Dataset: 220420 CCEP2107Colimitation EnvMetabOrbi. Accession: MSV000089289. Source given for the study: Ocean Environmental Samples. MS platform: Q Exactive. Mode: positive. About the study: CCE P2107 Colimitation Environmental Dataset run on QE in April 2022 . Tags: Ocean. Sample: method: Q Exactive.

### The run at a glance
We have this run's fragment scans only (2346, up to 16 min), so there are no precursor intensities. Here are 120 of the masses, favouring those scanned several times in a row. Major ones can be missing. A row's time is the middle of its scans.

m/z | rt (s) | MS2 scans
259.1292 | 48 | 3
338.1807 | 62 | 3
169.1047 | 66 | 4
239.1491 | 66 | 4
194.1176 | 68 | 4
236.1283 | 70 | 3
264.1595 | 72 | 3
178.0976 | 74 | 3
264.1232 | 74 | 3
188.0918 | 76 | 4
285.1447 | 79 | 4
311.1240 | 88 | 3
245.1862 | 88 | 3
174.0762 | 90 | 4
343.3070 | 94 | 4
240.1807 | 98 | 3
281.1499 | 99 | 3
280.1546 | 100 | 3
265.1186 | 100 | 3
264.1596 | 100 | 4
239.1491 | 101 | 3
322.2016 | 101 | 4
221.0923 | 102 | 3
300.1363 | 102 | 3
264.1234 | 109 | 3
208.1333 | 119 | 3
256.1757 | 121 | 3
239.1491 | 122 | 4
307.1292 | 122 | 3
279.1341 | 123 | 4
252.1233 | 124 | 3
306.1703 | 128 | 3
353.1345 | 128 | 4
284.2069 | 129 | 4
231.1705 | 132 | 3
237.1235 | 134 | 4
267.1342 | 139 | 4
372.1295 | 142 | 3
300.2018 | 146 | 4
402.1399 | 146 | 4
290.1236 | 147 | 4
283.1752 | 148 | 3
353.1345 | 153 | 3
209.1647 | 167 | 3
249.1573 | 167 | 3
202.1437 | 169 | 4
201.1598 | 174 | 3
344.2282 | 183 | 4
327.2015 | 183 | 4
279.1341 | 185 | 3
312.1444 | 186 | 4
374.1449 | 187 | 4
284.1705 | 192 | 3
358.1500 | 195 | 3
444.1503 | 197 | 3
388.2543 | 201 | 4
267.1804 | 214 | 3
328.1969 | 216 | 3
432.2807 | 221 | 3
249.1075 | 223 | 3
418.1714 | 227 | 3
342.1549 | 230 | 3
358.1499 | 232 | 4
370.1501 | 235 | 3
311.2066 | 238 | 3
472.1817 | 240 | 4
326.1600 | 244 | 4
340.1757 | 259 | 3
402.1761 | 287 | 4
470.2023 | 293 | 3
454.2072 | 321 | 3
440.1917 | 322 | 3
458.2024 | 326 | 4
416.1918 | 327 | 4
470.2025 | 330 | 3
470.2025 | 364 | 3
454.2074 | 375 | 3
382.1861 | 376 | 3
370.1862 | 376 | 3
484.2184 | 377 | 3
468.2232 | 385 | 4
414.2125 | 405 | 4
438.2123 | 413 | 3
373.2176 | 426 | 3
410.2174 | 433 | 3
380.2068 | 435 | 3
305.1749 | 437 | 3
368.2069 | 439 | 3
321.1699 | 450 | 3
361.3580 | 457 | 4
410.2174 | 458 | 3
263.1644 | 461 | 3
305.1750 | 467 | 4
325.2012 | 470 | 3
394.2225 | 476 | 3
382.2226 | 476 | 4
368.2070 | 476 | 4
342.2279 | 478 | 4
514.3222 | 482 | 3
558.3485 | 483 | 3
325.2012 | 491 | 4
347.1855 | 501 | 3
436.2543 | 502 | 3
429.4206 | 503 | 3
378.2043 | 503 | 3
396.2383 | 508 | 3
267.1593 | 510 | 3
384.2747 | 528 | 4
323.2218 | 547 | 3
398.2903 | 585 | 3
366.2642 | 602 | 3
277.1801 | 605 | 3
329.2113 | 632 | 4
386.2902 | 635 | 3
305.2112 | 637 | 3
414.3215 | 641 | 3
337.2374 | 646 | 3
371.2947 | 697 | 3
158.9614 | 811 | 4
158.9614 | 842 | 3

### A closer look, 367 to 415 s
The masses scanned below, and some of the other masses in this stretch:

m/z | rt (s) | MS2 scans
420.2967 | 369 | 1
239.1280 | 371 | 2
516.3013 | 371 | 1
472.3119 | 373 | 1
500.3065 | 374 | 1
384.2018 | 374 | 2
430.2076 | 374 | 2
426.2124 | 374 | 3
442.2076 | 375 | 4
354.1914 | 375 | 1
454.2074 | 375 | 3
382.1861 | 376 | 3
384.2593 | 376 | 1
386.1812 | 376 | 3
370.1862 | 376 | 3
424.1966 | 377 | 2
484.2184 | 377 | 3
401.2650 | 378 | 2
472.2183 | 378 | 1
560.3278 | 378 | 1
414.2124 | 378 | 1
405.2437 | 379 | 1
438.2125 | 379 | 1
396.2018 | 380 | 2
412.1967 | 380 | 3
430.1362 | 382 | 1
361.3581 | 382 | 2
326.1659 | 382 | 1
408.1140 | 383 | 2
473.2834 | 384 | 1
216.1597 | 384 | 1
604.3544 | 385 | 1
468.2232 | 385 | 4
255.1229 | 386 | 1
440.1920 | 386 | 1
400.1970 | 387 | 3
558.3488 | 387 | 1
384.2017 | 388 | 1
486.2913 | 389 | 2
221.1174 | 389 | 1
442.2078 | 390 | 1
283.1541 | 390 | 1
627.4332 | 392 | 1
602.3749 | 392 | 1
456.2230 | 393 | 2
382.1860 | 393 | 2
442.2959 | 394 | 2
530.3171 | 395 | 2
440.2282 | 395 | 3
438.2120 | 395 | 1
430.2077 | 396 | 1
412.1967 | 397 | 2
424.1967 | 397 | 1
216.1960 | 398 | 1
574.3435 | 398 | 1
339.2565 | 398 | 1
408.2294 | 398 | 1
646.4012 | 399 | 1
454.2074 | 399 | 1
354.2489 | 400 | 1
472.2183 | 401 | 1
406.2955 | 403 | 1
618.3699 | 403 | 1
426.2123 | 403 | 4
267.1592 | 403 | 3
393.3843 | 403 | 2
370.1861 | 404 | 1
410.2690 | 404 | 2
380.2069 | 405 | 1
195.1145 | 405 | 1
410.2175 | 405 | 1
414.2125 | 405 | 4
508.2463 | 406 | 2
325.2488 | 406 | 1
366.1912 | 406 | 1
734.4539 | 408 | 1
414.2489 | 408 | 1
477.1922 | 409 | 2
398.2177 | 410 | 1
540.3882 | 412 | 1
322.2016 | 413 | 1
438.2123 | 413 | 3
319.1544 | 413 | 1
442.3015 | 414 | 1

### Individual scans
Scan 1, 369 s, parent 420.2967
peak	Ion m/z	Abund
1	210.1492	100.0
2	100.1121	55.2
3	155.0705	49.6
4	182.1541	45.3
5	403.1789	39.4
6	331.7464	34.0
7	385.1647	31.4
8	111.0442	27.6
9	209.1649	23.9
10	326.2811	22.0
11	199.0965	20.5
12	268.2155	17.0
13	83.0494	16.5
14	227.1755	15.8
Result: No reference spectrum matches. No formula scored well. Fragments with one fitting formula: 155.0705 C8H11O3+, 111.0442 C6H7O2+, 100.1121 C6H14N+, 83.0494 C5H7O+.

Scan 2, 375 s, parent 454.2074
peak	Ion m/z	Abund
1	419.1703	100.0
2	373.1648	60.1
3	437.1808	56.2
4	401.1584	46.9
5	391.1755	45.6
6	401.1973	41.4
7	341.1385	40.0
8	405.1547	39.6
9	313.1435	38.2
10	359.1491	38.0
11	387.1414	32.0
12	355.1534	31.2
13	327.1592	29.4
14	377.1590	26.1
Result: C22H32NO9+; most likely C22H28O9 as [M+NH4]+. No structure assigned. Estimated probability 0.95.
Fragment ions: m/z 313.1435 C19H21O4+; m/z 327.1592 C20H23O4+; m/z 341.1385 C20H21O5+; m/z 355.1534 C21H23O5+; m/z 359.1491 C20H23O6+; m/z 373.1648 C21H25O6+; m/z 377.1590 C20H25O7+ (loss of C2H7NO2); m/z 391.1755 C21H27O7+ (loss of CH5NO2); m/z 405.1547 C21H25O8+; m/z 419.1703 C22H27O8+ (loss of H2O + NH3); m/z 437.1808 C22H29O9+ (loss of NH3)

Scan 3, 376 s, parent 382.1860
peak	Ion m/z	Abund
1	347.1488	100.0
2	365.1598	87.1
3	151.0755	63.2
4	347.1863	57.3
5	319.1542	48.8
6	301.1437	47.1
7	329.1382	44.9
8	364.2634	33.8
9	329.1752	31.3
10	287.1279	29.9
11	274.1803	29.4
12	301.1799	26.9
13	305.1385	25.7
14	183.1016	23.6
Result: The ion is C19H28NO7+. Estimated probability 1.00.
Fragment ions: m/z 151.0755 C9H11O2+; m/z 183.1016 C10H15O3+; m/z 274.1803 C17H24NO2+; m/z 287.1279 C17H19O4+; m/z 301.1437 C18H21O4+; m/z 305.1385 C17H21O5+ (loss of C2H7NO2); m/z 319.1542 C18H23O5+ (loss of CH5NO2); m/z 329.1382 C19H21O5+ (loss of 2 H2O + NH3); m/z 347.1488 C19H23O6+ (loss of H2O + NH3); m/z 365.1598 C19H25O7+ (loss of NH3)

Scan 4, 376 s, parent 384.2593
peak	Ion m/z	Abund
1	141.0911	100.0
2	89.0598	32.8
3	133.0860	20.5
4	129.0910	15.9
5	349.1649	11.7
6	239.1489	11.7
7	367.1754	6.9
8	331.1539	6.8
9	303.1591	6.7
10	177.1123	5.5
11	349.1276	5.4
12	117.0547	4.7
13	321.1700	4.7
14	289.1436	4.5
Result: C17H38NO8+; most likely C17H34O8 as [M+NH4]+. No structure assigned. Estimated probability 0.99.
Fragment ions: m/z 89.0598 C4H9O2+; m/z 117.0547 C5H9O3+; m/z 129.0910 C7H13O2+; m/z 133.0860 C6H13O3+; m/z 141.0911 C8H13O2+; m/z 177.1123 C8H17O4+; m/z 239.1489 C10H23O6+

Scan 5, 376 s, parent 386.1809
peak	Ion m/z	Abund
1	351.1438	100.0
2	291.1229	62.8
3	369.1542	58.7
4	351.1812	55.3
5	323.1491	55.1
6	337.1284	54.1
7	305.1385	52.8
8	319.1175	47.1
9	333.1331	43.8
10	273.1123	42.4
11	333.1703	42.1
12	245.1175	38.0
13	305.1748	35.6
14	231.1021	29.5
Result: C18H28NO8+; most likely C18H24O8 as [M+NH4]+. No structure assigned. Estimated probability 0.98.
Fragment ions: m/z 245.1175 C15H17O3+; m/z 273.1123 C16H17O4+; m/z 291.1229 C16H19O5+; m/z 305.1385 C17H21O5+; m/z 319.1175 C17H19O6+; m/z 323.1491 C17H23O6+ (loss of CH5NO2); m/z 333.1331 C18H21O6+ (loss of 2 H2O + NH3); m/z 337.1284 C17H21O7+; m/z 351.1438 C18H23O7+ (loss of H2O + NH3); m/z 369.1542 C18H25O8+ (loss of NH3)

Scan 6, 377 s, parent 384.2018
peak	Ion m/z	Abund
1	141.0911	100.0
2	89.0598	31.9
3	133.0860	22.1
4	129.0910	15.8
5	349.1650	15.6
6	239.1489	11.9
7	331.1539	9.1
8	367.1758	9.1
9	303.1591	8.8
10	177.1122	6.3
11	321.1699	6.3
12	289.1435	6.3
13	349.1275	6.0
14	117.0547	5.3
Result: C19H30NO7+; most likely C19H26O7 as [M+NH4]+. No structure assigned. Estimated probability 0.98.
Fragment ions: m/z 89.0598 C4H9O2+; m/z 117.0547 C5H9O3+; m/z 129.0910 C7H13O2+; m/z 133.0860 C6H13O3+; m/z 141.0911 C8H13O2+; m/z 177.1122 C8H17O4+; m/z 239.1489 C10H23O6+; m/z 289.1435 C17H21O4+; m/z 303.1591 C18H23O4+; m/z 321.1699 C18H25O5+ (loss of CH5NO2); m/z 331.1539 C19H23O5+ (loss of 2 H2O + NH3); m/z 349.1650 C19H25O6+ (loss of H2O + NH3); m/z 367.1758 C19H27O7+ (loss of NH3)

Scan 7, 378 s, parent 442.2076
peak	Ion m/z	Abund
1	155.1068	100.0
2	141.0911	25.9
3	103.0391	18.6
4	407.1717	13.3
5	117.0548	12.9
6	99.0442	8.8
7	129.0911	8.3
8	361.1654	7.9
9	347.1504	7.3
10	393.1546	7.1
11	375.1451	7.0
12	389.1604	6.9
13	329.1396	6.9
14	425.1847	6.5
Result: C21H32NO9+; most likely C21H28O9 as [M+NH4]+. No structure assigned. Estimated probability 0.94.
Fragment ions: m/z 99.0442 C5H7O2+; m/z 103.0391 C4H7O3+; m/z 117.0548 C5H9O3+; m/z 129.0911 C7H13O2+; m/z 141.0911 C8H13O2+; m/z 155.1068 C9H15O2+; m/z 329.1396 C19H21O5+; m/z 361.1654 C20H25O6+; m/z 375.1451 C20H23O7+; m/z 389.1604 C21H25O7+ (loss of 2 H2O + NH3); m/z 393.1546 C20H25O8+

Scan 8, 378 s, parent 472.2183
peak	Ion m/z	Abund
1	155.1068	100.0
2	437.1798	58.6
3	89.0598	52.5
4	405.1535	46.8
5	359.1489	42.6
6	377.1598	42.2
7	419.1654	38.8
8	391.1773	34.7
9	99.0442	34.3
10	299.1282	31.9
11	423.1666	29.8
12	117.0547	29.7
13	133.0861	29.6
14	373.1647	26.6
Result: C22H34NO10+; most likely C22H30O10 as [M+NH4]+. No structure assigned. Estimated probability 0.92.
Fragment ions: m/z 89.0598 C4H9O2+; m/z 99.0442 C5H7O2+; m/z 117.0547 C5H9O3+; m/z 133.0861 C6H13O3+; m/z 155.1068 C9H15O2+; m/z 359.1489 C20H23O6+; m/z 373.1647 C21H25O6+; m/z 377.1598 C20H25O7+; m/z 423.1666 C21H27O9+; m/z 437.1798 C22H29O9+ (loss of H2O + NH3)

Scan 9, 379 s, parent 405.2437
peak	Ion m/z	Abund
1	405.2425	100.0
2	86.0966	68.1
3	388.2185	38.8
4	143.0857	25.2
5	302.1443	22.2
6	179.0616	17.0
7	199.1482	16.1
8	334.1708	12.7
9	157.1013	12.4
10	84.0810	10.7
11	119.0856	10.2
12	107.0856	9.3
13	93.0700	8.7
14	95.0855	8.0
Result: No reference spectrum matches. No formula scored well. Neutral losses: NH3 to 388.2185. Fragments with one fitting formula: 157.1013 C12H13+, 143.0857 C11H11+, 119.0856 C9H11+, 107.0856 C8H11+, 95.0855 C7H11+, 93.0700 C7H9+, 86.0966 C5H12N+, 84.0810 C5H10N+.

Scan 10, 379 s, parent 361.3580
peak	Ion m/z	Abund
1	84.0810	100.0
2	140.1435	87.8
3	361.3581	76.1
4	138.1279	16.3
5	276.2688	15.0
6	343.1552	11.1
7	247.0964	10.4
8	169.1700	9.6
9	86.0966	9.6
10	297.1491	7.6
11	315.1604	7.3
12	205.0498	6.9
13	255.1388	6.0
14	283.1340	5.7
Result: C24H45N2+; most likely C24H44N2 as [M+H]+. No structure assigned. Estimated probability 0.77.
Fragment ions: m/z 84.0810 C5H10N+; m/z 86.0966 C5H12N+; m/z 138.1279 C9H16N+; m/z 140.1435 C9H18N+; m/z 169.1700 C10H21N2+; m/z 276.2688 C19H34N+ (loss of C5H11N); m/z 361.3581 C24H45N2+ precursor

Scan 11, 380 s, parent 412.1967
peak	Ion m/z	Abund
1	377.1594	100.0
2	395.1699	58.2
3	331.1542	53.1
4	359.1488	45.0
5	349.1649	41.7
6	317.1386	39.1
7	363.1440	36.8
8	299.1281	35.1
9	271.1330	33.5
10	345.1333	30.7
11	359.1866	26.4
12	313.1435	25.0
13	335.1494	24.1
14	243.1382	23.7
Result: C20H30NO8+; most likely C20H26O8 as [M+NH4]+. No structure assigned. Estimated probability 0.96.
Fragment ions: m/z 243.1382 C16H19O2+; m/z 271.1330 C17H19O3+; m/z 299.1281 C18H19O4+; m/z 313.1435 C19H21O4+; m/z 317.1386 C18H21O5+; m/z 331.1542 C19H23O5+; m/z 335.1494 C18H23O6+ (loss of C2H7NO2); m/z 345.1333 C19H21O6+; m/z 349.1649 C19H25O6+ (loss of CH5NO2); m/z 359.1488 C20H23O6+ (loss of 2 H2O + NH3); m/z 363.1440 C19H23O7+; m/z 377.1594 C20H25O7+ (loss of H2O + NH3); m/z 395.1699 C20H27O8+ (loss of NH3)

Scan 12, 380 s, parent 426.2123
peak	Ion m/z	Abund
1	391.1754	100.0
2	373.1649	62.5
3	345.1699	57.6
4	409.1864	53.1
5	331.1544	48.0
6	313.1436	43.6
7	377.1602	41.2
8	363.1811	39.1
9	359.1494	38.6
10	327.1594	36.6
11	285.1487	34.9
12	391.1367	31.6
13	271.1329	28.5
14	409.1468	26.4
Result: C21H32NO8+; most likely C21H28O8 as [M+NH4]+. No structure assigned. Estimated probability 0.96.
Fragment ions: m/z 285.1487 C18H21O3+; m/z 313.1436 C19H21O4+; m/z 327.1594 C20H23O4+; m/z 331.1544 C19H23O5+; m/z 345.1699 C20H25O5+; m/z 359.1494 C20H23O6+; m/z 363.1811 C20H27O6+ (loss of CH5NO2); m/z 373.1649 C21H25O6+ (loss of 2 H2O + NH3); m/z 377.1602 C20H25O7+; m/z 391.1754 C21H27O7+ (loss of H2O + NH3); m/z 409.1864 C21H29O8+ (loss of NH3)

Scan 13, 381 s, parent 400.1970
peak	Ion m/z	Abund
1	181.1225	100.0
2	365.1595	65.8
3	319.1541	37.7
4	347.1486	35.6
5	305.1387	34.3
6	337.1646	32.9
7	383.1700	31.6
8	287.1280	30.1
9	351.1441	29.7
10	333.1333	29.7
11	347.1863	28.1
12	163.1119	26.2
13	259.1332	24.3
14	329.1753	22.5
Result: C19H30NO8+; most likely C19H26O8 as [M+NH4]+. No structure assigned. Estimated probability 0.94.
Fragment ions: m/z 163.1119 C11H15O+; m/z 181.1225 C11H17O2+; m/z 259.1332 C16H19O3+; m/z 287.1280 C17H19O4+; m/z 305.1387 C17H21O5+; m/z 319.1541 C18H23O5+; m/z 333.1333 C18H21O6+; m/z 337.1646 C18H25O6+ (loss of CH5NO2); m/z 347.1486 C19H23O6+ (loss of 2 H2O + NH3); m/z 351.1441 C18H23O7+; m/z 365.1595 C19H25O7+ (loss of H2O + NH3); m/z 383.1700 C19H27O8+ (loss of NH3)

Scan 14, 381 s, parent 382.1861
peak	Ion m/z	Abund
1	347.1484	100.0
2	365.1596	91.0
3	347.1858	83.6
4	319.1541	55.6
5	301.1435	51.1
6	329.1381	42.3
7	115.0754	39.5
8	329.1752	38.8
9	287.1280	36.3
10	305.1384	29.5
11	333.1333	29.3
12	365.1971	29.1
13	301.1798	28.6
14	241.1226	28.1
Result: C19H28NO7+; most likely C19H24O7 as [M+NH4]+. No structure assigned. Estimated probability 0.95.
Fragment ions: m/z 115.0754 C6H11O2+; m/z 241.1226 C16H17O2+; m/z 287.1280 C17H19O4+; m/z 301.1435 C18H21O4+; m/z 305.1384 C17H21O5+ (loss of C2H7NO2); m/z 319.1541 C18H23O5+ (loss of CH5NO2); m/z 329.1381 C19H21O5+ (loss of 2 H2O + NH3); m/z 333.1333 C18H21O6+; m/z 347.1484 C19H23O6+ (loss of H2O + NH3); m/z 365.1596 C19H25O7+ (loss of NH3)

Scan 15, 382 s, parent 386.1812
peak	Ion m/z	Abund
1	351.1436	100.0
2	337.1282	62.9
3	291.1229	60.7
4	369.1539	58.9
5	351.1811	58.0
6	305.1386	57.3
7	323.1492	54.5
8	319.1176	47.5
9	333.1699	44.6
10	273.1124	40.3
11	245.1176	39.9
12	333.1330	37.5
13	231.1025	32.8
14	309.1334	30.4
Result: C18H28NO8+; most likely C18H24O8 as [M+NH4]+. No structure assigned. Estimated probability 0.99.
Fragment ions: m/z 245.1176 C15H17O3+; m/z 273.1124 C16H17O4+; m/z 291.1229 C16H19O5+; m/z 305.1386 C17H21O5+; m/z 309.1334 C16H21O6+ (loss of C2H7NO2); m/z 319.1176 C17H19O6+; m/z 323.1492 C17H23O6+ (loss of CH5NO2); m/z 333.1330 C18H21O6+ (loss of 2 H2O + NH3); m/z 337.1282 C17H21O7+; m/z 351.1436 C18H23O7+ (loss of H2O + NH3); m/z 369.1539 C18H25O8+ (loss of NH3)

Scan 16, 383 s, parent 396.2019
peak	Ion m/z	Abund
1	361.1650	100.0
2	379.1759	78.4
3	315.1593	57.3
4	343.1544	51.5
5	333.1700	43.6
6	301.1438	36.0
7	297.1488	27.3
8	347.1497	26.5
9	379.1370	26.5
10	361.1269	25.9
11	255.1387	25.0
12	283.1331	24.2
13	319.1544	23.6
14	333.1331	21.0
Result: C20H30NO7+; most likely C20H26O7 as [M+NH4]+. No structure assigned. Estimated probability 0.99.
Fragment ions: m/z 255.1387 C17H19O2+; m/z 283.1331 C18H19O3+; m/z 297.1488 C19H21O3+; m/z 301.1438 C18H21O4+; m/z 315.1593 C19H23O4+; m/z 319.1544 C18H23O5+ (loss of C2H7NO2); m/z 333.1331 C18H21O6+; m/z 333.1700 C19H25O5+ (loss of CH5NO2); m/z 343.1544 C20H23O5+ (loss of 2 H2O + NH3); m/z 347.1497 C19H23O6+; m/z 361.1650 C20H25O6+ (loss of H2O + NH3); m/z 379.1759 C20H27O7+ (loss of NH3)

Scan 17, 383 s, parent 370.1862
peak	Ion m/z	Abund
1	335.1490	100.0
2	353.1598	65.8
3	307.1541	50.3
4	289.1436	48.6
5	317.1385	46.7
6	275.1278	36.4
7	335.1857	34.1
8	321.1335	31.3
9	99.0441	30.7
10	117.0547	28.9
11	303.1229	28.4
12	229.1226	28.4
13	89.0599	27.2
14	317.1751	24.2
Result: C18H28NO7+; most likely C18H24O7 as [M+NH4]+. No structure assigned. Estimated probability 0.96.
Fragment ions: m/z 89.0599 C4H9O2+; m/z 99.0441 C5H7O2+; m/z 117.0547 C5H9O3+; m/z 229.1226 C15H17O2+; m/z 275.1278 C16H19O4+; m/z 289.1436 C17H21O4+; m/z 303.1229 C17H19O5+; m/z 307.1541 C17H23O5+ (loss of CH5NO2); m/z 317.1385 C18H21O5+ (loss of 2 H2O + NH3); m/z 321.1335 C17H21O6+; m/z 335.1490 C18H23O6+ (loss of H2O + NH3); m/z 353.1598 C18H25O7+ (loss of NH3)

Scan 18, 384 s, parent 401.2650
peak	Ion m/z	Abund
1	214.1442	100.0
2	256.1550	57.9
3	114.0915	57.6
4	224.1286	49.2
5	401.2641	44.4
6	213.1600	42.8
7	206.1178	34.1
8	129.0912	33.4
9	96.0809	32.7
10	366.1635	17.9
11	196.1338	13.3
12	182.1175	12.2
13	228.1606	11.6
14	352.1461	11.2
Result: C20H37N2O6+; most likely C20H36N2O6 as [M+H]+. No structure assigned. Estimated probability 0.93.
Fragment ions: m/z 96.0809 C6H10N+; m/z 114.0915 C6H12NO+; m/z 129.0912 C7H13O2+; m/z 182.1175 C10H16NO2+; m/z 196.1338 C11H18NO2+; m/z 206.1178 C12H16NO2+; m/z 213.1600 C11H21N2O2+; m/z 214.1442 C11H20NO3+; m/z 224.1286 C12H18NO3+; m/z 228.1606 C12H22NO3+; m/z 256.1550 C13H22NO4+; m/z 401.2641 C20H37N2O6+ precursor
Structure candidates for C20H36N2O6 [M+H]+, most likely first: COC(=O)CCCCCNC(=O)CCCCC(=O)NCCCCCC(=O)OC 0.50; other 0.50

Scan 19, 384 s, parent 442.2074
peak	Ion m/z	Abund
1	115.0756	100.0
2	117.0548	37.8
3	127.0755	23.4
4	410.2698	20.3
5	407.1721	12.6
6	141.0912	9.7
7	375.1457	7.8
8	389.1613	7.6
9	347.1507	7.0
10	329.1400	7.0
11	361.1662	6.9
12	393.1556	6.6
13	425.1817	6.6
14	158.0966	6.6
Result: C21H32NO9+; most likely C21H28O9 as [M+NH4]+. No structure assigned. Estimated probability 0.95.
Fragment ions: m/z 115.0756 C6H11O2+; m/z 117.0548 C5H9O3+; m/z 127.0755 C7H11O2+; m/z 141.0912 C8H13O2+; m/z 158.0966 C11H12N+; m/z 393.1556 C20H25O8+; m/z 425.1817 C21H29O9+ (loss of NH3)

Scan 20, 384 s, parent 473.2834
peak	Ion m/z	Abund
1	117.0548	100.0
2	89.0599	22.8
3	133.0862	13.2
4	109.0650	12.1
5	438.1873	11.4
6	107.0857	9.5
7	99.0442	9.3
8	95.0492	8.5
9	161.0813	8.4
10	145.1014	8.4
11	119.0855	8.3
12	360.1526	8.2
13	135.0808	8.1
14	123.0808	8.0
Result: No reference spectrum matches. No formula scored well. Fragments with one fitting formula: 161.0813 C7H13O4+, 145.1014 C11H13+, 135.0808 C9H11O+, 133.0862 C6H13O3+, 123.0808 C8H11O+, 119.0855 C9H11+, 117.0548 C5H9O3+, 109.0650 C7H9O+, 107.0857 C8H11+, 99.0442 C5H7O2+, 95.0492 C6H7O+, 89.0599 C4H9O2+.

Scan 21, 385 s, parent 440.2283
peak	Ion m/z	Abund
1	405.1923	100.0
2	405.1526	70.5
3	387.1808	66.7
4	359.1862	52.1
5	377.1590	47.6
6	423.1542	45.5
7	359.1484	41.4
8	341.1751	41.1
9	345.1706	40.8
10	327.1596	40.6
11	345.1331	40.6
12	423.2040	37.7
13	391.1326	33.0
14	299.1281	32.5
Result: C22H34NO8+; most likely C22H30O8 as [M+NH4]+. No structure assigned. Estimated probability 0.93.
Fragment ions: m/z 327.1596 C20H23O4+; m/z 341.1751 C21H25O4+; m/z 345.1331 C19H21O6+; m/z 345.1706 C20H25O5+; m/z 359.1484 C20H23O6+; m/z 359.1862 C21H27O5+; m/z 377.1590 C20H25O7+; m/z 387.1808 C22H27O6+ (loss of 2 H2O + NH3); m/z 405.1923 C22H29O7+ (loss of H2O + NH3)

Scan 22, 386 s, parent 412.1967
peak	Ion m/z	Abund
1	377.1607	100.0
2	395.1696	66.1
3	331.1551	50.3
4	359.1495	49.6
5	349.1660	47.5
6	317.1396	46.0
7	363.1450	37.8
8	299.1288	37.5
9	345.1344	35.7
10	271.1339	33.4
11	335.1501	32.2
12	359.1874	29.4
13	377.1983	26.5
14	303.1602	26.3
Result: C20H30NO8+; most likely C20H26O8 as [M+NH4]+. No structure assigned. Estimated probability 0.91.
Fragment ions: m/z 271.1339 C17H19O3+; m/z 299.1288 C18H19O4+; m/z 303.1602 C18H23O4+; m/z 317.1396 C18H21O5+; m/z 331.1551 C19H23O5+; m/z 335.1501 C18H23O6+ (loss of C2H7NO2); m/z 345.1344 C19H21O6+; m/z 359.1495 C20H23O6+ (loss of 2 H2O + NH3); m/z 363.1450 C19H23O7+; m/z 377.1607 C20H25O7+ (loss of H2O + NH3); m/z 395.1696 C20H27O8+ (loss of NH3)

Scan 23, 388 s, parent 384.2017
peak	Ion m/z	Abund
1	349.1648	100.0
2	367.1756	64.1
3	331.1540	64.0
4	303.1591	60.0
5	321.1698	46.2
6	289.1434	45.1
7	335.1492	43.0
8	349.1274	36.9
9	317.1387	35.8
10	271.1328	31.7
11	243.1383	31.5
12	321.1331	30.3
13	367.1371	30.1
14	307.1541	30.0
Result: C19H30NO7+; most likely C19H26O7 as [M+NH4]+. No structure assigned. Estimated probability 0.98.
Fragment ions: m/z 243.1383 C16H19O2+; m/z 271.1328 C17H19O3+; m/z 289.1434 C17H21O4+; m/z 303.1591 C18H23O4+; m/z 307.1541 C17H23O5+ (loss of C2H7NO2); m/z 317.1387 C18H21O5+; m/z 321.1331 C17H21O6+; m/z 321.1698 C18H25O5+ (loss of CH5NO2); m/z 331.1540 C19H23O5+ (loss of 2 H2O + NH3); m/z 335.1492 C18H23O6+; m/z 349.1648 C19H25O6+ (loss of H2O + NH3); m/z 367.1756 C19H27O7+ (loss of NH3)

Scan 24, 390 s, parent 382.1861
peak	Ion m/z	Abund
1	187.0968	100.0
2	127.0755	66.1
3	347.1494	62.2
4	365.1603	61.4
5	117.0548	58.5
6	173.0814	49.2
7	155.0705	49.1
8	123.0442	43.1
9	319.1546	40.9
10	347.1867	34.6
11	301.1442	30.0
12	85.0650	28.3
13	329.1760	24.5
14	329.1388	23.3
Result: C19H28NO7+; most likely C19H24O7 as [M+NH4]+. No structure assigned. Estimated probability 1.00.
Fragment ions: m/z 85.0650 C5H9O+; m/z 117.0548 C5H9O3+; m/z 123.0442 C7H7O2+; m/z 127.0755 C7H11O2+; m/z 155.0705 C8H11O3+; m/z 173.0814 C8H13O4+; m/z 187.0968 C9H15O4+; m/z 301.1442 C18H21O4+; m/z 319.1546 C18H23O5+ (loss of CH5NO2); m/z 329.1388 C19H21O5+ (loss of 2 H2O + NH3); m/z 347.1494 C19H23O6+ (loss of H2O + NH3); m/z 365.1603 C19H25O7+ (loss of NH3)

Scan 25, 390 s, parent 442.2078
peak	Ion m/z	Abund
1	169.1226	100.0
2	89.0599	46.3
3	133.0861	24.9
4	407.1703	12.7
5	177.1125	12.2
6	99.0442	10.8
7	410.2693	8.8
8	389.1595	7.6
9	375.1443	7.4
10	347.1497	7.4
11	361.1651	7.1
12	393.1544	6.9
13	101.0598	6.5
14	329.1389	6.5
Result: C21H32NO9+; most likely C21H28O9 as [M+NH4]+. No structure assigned. Estimated probability 0.97.
Fragment ions: m/z 89.0599 C4H9O2+; m/z 99.0442 C5H7O2+; m/z 101.0598 C5H9O2+; m/z 133.0861 C6H13O3+; m/z 169.1226 C10H17O2+; m/z 177.1125 C8H17O4+; m/z 329.1389 C19H21O5+; m/z 347.1497 C19H23O6+; m/z 361.1651 C20H25O6+; m/z 375.1443 C20H23O7+; m/z 389.1595 C21H25O7+ (loss of 2 H2O + NH3); m/z 393.1544 C20H25O8+; m/z 407.1703 C21H27O8+ (loss of H2O + NH3)

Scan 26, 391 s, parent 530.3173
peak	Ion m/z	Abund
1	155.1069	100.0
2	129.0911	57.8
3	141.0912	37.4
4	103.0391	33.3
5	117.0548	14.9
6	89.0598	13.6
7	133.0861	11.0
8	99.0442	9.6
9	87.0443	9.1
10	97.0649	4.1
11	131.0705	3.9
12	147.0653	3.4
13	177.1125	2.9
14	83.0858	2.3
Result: C23H48NO12+; most likely C23H44O12 as [M+NH4]+. No structure assigned. Estimated probability 0.97.
Fragment ions: m/z 87.0443 C4H7O2+; m/z 89.0598 C4H9O2+; m/z 97.0649 C6H9O+; m/z 99.0442 C5H7O2+; m/z 103.0391 C4H7O3+; m/z 117.0548 C5H9O3+; m/z 129.0911 C7H13O2+; m/z 133.0861 C6H13O3+; m/z 141.0912 C8H13O2+; m/z 155.1069 C9H15O2+

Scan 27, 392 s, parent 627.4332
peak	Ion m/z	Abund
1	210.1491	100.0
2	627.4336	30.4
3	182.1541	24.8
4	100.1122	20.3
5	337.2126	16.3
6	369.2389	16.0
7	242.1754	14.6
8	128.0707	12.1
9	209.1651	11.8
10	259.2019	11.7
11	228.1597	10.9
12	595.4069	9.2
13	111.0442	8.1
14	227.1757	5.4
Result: Tentatively COC(=O)CCCCCNC(=O)CCCCCNC(=O)CCCCCNC(=O)CCCCCNC(=O)CCCCC(=O)OC (C32H58N4O8, [M+H]+). Estimated probability 0.51. Likely class: Fatty Acyls.
Fragment ions: m/z 100.1122 C6H14N+; m/z 111.0442 C6H7O2+; m/z 128.0707 C6H10NO2+; m/z 182.1541 C11H20NO+; m/z 209.1651 C12H21N2O+; m/z 210.1491 C12H20NO2+; m/z 227.1757 C12H23N2O2+; m/z 228.1597 C12H22NO3+; m/z 242.1754 C13H24NO3+; m/z 259.2019 C13H27N2O3+; m/z 337.2126 C18H29N2O4+; m/z 369.2389 C19H33N2O5+; m/z 595.4069 C31H55N4O7+ (loss of CH4O); m/z 627.4336 C32H59N4O8+ precursor
Structure candidates for C32H58N4O8 [M+H]+, most likely first: COC(=O)CCCCCNC(=O)CCCCCNC(=O)CCCCCNC(=O)CCCCCNC(=O)CCCCC(=O)OC 0.51; other 0.49

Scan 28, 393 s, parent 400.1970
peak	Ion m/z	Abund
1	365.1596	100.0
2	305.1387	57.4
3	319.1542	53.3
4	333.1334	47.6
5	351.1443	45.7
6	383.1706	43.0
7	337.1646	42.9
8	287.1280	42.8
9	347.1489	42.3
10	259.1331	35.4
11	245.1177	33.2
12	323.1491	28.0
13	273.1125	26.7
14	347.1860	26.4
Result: C19H30NO8+; most likely C19H26O8 as [M+NH4]+. No structure assigned. Estimated probability 0.98.
Fragment ions: m/z 259.1331 C16H19O3+; m/z 273.1125 C16H17O4+; m/z 287.1280 C17H19O4+; m/z 305.1387 C17H21O5+; m/z 319.1542 C18H23O5+; m/z 323.1491 C17H23O6+ (loss of C2H7NO2); m/z 333.1334 C18H21O6+; m/z 337.1646 C18H25O6+ (loss of CH5NO2); m/z 347.1489 C19H23O6+ (loss of 2 H2O + NH3); m/z 351.1443 C18H23O7+; m/z 365.1596 C19H25O7+ (loss of H2O + NH3); m/z 383.1706 C19H27O8+ (loss of NH3)

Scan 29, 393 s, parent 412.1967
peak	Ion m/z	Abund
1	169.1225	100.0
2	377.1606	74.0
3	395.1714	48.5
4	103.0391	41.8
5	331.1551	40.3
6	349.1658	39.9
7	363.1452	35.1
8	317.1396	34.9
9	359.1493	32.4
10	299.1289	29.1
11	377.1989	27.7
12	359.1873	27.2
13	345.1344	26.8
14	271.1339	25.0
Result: C20H30NO8+; most likely C20H26O8 as [M+NH4]+. No structure assigned. Estimated probability 0.98.
Fragment ions: m/z 103.0391 C4H7O3+; m/z 169.1225 C10H17O2+; m/z 271.1339 C17H19O3+; m/z 299.1289 C18H19O4+; m/z 317.1396 C18H21O5+; m/z 331.1551 C19H23O5+; m/z 345.1344 C19H21O6+; m/z 349.1658 C19H25O6+ (loss of CH5NO2); m/z 359.1493 C20H23O6+ (loss of 2 H2O + NH3); m/z 363.1452 C19H23O7+; m/z 377.1606 C20H25O7+ (loss of H2O + NH3); m/z 395.1714 C20H27O8+ (loss of NH3)

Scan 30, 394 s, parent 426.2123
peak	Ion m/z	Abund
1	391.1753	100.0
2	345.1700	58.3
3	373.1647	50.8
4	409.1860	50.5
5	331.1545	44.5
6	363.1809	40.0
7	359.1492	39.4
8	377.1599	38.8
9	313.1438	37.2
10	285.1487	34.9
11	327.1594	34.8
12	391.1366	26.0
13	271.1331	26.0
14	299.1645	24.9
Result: C21H32NO8+; most likely C21H28O8 as [M+NH4]+. No structure assigned. Estimated probability 0.95.
Fragment ions: m/z 285.1487 C18H21O3+; m/z 299.1645 C19H23O3+; m/z 313.1438 C19H21O4+; m/z 327.1594 C20H23O4+; m/z 331.1545 C19H23O5+; m/z 345.1700 C20H25O5+; m/z 359.1492 C20H23O6+; m/z 363.1809 C20H27O6+ (loss of CH5NO2); m/z 373.1647 C21H25O6+ (loss of 2 H2O + NH3); m/z 377.1599 C20H25O7+; m/z 391.1753 C21H27O7+ (loss of H2O + NH3); m/z 409.1860 C21H29O8+ (loss of NH3)

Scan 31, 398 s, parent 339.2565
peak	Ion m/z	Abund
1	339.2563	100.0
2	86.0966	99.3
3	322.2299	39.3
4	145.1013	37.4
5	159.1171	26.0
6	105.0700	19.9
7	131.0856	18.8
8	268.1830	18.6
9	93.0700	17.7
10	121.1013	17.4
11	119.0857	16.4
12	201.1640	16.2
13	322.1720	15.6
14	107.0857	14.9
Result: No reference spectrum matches. Candidate ion formulas, none certain: C20H36ClN2+, score 0.12. Neutral losses: NH3 to 322.2299. Fragments with one fitting formula: 131.0856 C10H11+, 121.1013 C9H13+, 119.0857 C9H11+, 107.0857 C8H11+, 105.0700 C8H9+, 93.0700 C7H9+, 86.0966 C5H12N+.

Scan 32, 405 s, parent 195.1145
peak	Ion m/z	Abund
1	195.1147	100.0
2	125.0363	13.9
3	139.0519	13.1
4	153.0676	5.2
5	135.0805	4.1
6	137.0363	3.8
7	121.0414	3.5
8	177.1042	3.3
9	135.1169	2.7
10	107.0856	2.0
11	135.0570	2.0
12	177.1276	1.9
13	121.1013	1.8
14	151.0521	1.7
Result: Tentatively Octylphosphonic acid, CCCCCCCCP(=O)(O)O or a related isomer (C8H19O3P, [M+H]+). Estimated probability 0.63. Likely class: Organic phosphonic acids and derivatives.
Fragment ions: m/z 107.0856 C8H11+; m/z 125.0363 C3H10O3P+ (loss of C5H10); m/z 137.0363 C4H10O3P+ (loss of C4H10); m/z 139.0519 C4H12O3P+ (loss of C4H8); m/z 151.0521 C5H12O3P+ (loss of C3H8); m/z 153.0676 C5H14O3P+ (loss of C3H6); m/z 195.1147 C8H20O3P+ precursor
Structure candidates for C8H19O3P [M+H]+, most likely first: Octylphosphonic acid, CCCCCCCCP(=O)(O)O 0.42; other 0.58

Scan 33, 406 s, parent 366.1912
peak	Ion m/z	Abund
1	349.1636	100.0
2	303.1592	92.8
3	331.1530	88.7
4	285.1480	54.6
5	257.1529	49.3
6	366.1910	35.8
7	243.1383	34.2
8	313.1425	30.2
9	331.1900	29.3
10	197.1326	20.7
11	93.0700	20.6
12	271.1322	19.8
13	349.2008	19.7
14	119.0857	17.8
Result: C19H28NO6+; most likely C19H24O6 as [M+NH4]+. No structure assigned. Estimated probability 0.97.
Fragment ions: m/z 93.0700 C7H9+; m/z 119.0857 C9H11+; m/z 197.1326 C15H17+; m/z 243.1383 C16H19O2+; m/z 257.1529 C17H21O2+; m/z 271.1322 C17H19O3+; m/z 285.1480 C18H21O3+; m/z 303.1592 C18H23O4+ (loss of CH5NO2); m/z 366.1910 C19H28NO6+ precursor

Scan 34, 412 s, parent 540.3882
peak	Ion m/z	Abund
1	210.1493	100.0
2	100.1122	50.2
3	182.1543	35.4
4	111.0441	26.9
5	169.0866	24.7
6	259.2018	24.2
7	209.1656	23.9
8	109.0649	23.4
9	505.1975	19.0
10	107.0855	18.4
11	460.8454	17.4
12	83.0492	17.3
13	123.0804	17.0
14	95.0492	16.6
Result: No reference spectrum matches. No formula scored well. Fragments with one fitting formula: 123.0804 C8H11O+, 111.0441 C6H7O2+, 109.0649 C7H9O+, 107.0855 C8H11+, 100.1122 C6H14N+, 95.0492 C6H7O+, 83.0492 C5H7O+.

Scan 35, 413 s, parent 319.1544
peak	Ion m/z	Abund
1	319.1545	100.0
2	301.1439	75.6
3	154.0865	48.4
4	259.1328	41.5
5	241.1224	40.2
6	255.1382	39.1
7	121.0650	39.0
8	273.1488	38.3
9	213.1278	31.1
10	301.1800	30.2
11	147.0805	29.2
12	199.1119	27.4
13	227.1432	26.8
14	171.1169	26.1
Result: C18H23O5+; most likely C18H22O5 as [M+H]+. No structure assigned. Estimated probability 0.87.
Fragment ions: m/z 121.0650 C8H9O+; m/z 147.0805 C10H11O+; m/z 171.1169 C13H15+; m/z 199.1119 C14H15O+; m/z 213.1278 C15H17O+; m/z 227.1432 C16H19O+ (loss of C2H4O4); m/z 241.1224 C16H17O2+ (loss of C2H6O3); m/z 255.1382 C17H19O2+ (loss of CH2O2 + H2O); m/z 259.1328 C16H19O3+ (loss of C2H4O2); m/z 273.1488 C17H21O3+ (loss of CH2O2); m/z 301.1439 C18H21O4+ (loss of H2O); m/z 319.1545 C18H23O5+ precursor

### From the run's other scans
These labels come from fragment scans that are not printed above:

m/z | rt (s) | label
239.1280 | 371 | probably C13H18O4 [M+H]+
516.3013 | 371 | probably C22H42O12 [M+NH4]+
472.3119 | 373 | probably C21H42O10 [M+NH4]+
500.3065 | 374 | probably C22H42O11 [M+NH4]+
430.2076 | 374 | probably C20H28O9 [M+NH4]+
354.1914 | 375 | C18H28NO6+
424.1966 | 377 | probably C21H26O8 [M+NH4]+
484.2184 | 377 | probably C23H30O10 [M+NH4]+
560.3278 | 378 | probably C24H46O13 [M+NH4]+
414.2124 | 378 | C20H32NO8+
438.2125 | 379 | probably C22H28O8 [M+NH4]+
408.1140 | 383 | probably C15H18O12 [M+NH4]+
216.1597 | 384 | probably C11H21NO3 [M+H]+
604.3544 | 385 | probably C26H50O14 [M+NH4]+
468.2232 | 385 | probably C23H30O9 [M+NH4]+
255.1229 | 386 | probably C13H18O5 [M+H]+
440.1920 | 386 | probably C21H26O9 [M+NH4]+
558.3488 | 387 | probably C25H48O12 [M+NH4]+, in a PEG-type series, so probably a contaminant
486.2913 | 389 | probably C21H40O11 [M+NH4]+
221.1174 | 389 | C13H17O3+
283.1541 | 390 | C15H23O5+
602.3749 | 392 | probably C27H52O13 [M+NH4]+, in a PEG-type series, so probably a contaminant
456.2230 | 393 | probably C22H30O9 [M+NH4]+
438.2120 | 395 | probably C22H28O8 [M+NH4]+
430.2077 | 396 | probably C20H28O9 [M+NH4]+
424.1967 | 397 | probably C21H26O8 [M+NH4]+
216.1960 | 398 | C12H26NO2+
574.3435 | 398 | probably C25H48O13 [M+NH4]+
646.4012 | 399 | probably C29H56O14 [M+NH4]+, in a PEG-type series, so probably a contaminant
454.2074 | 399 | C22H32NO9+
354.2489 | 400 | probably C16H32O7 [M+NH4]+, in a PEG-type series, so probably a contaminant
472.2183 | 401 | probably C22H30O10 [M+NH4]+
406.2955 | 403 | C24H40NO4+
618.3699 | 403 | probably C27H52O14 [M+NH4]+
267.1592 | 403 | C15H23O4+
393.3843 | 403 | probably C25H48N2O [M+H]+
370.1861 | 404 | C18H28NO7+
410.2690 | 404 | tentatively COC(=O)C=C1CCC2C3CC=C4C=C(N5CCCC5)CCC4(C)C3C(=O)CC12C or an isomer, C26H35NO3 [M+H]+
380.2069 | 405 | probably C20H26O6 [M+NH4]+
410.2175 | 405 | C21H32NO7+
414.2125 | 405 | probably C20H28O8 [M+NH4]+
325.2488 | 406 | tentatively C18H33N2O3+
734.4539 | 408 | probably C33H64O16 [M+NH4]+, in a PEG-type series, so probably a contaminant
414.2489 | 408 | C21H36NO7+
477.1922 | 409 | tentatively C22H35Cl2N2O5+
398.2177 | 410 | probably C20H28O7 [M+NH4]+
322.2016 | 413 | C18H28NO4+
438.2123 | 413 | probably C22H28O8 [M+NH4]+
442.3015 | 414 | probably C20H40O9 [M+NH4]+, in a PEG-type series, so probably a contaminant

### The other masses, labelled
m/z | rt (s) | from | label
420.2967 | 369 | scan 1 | no label
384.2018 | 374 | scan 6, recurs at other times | probably C19H26O7 [M+NH4]+ (perhaps background, or a peak's tail)
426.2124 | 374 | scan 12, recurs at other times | probably C21H28O8 [M+NH4]+ (perhaps background, or a peak's tail)
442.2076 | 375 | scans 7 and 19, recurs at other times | probably C21H28O9 [M+NH4]+ (perhaps background, or a peak's tail)
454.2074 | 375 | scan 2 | probably C22H28O9 [M+NH4]+
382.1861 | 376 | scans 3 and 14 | probably C19H24O7 [M+NH4]+
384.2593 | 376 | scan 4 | probably C17H34O8 [M+NH4]+
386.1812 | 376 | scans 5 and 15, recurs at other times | probably C18H24O8 [M+NH4]+ (perhaps background, or a peak's tail)
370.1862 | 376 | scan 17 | probably C18H24O7 [M+NH4]+
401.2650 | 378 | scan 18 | probably C20H36N2O6 [M+H]+
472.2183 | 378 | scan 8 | probably C22H30O10 [M+NH4]+
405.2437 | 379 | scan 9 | no label
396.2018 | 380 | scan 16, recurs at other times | probably C20H26O7 [M+NH4]+ (perhaps background, or a peak's tail)
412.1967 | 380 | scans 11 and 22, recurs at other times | probably C20H26O8 [M+NH4]+ (perhaps background, or a peak's tail)
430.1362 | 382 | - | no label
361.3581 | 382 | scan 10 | probably C24H44N2 [M+H]+
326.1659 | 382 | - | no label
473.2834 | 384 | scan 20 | no label
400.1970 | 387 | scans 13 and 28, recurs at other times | probably C19H26O8 [M+NH4]+ (perhaps background, or a peak's tail)
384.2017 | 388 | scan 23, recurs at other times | probably C19H26O7 [M+NH4]+ (perhaps background, or a peak's tail)
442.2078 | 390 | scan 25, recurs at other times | probably C21H28O9 [M+NH4]+ (perhaps background, or a peak's tail)
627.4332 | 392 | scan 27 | tentatively COC(=O)CCCCCNC(=O)CCCCCNC(=O)CCCCCNC(=O)CCCCCNC(=O)CCCCC(=O)OC, C32H58N4O8 [M+H]+, usually a lab contaminant
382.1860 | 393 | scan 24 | probably C19H24O7 [M+NH4]+
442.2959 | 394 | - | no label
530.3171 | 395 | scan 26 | probably C23H44O12 [M+NH4]+
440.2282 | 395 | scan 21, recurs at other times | probably C22H30O8 [M+NH4]+ (perhaps background, or a peak's tail)
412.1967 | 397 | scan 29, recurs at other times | probably C20H26O8 [M+NH4]+ (perhaps background, or a peak's tail)
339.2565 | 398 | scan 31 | no label
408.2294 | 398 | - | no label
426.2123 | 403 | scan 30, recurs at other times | probably C21H28O8 [M+NH4]+ (perhaps background, or a peak's tail)
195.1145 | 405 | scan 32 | tentatively Octylphosphonic acid or an isomer, C8H19O3P [M+H]+, usually a lab contaminant
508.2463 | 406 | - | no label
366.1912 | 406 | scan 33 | probably C19H24O6 [M+NH4]+
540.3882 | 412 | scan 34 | no label
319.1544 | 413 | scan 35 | probably C18H22O5 [M+H]+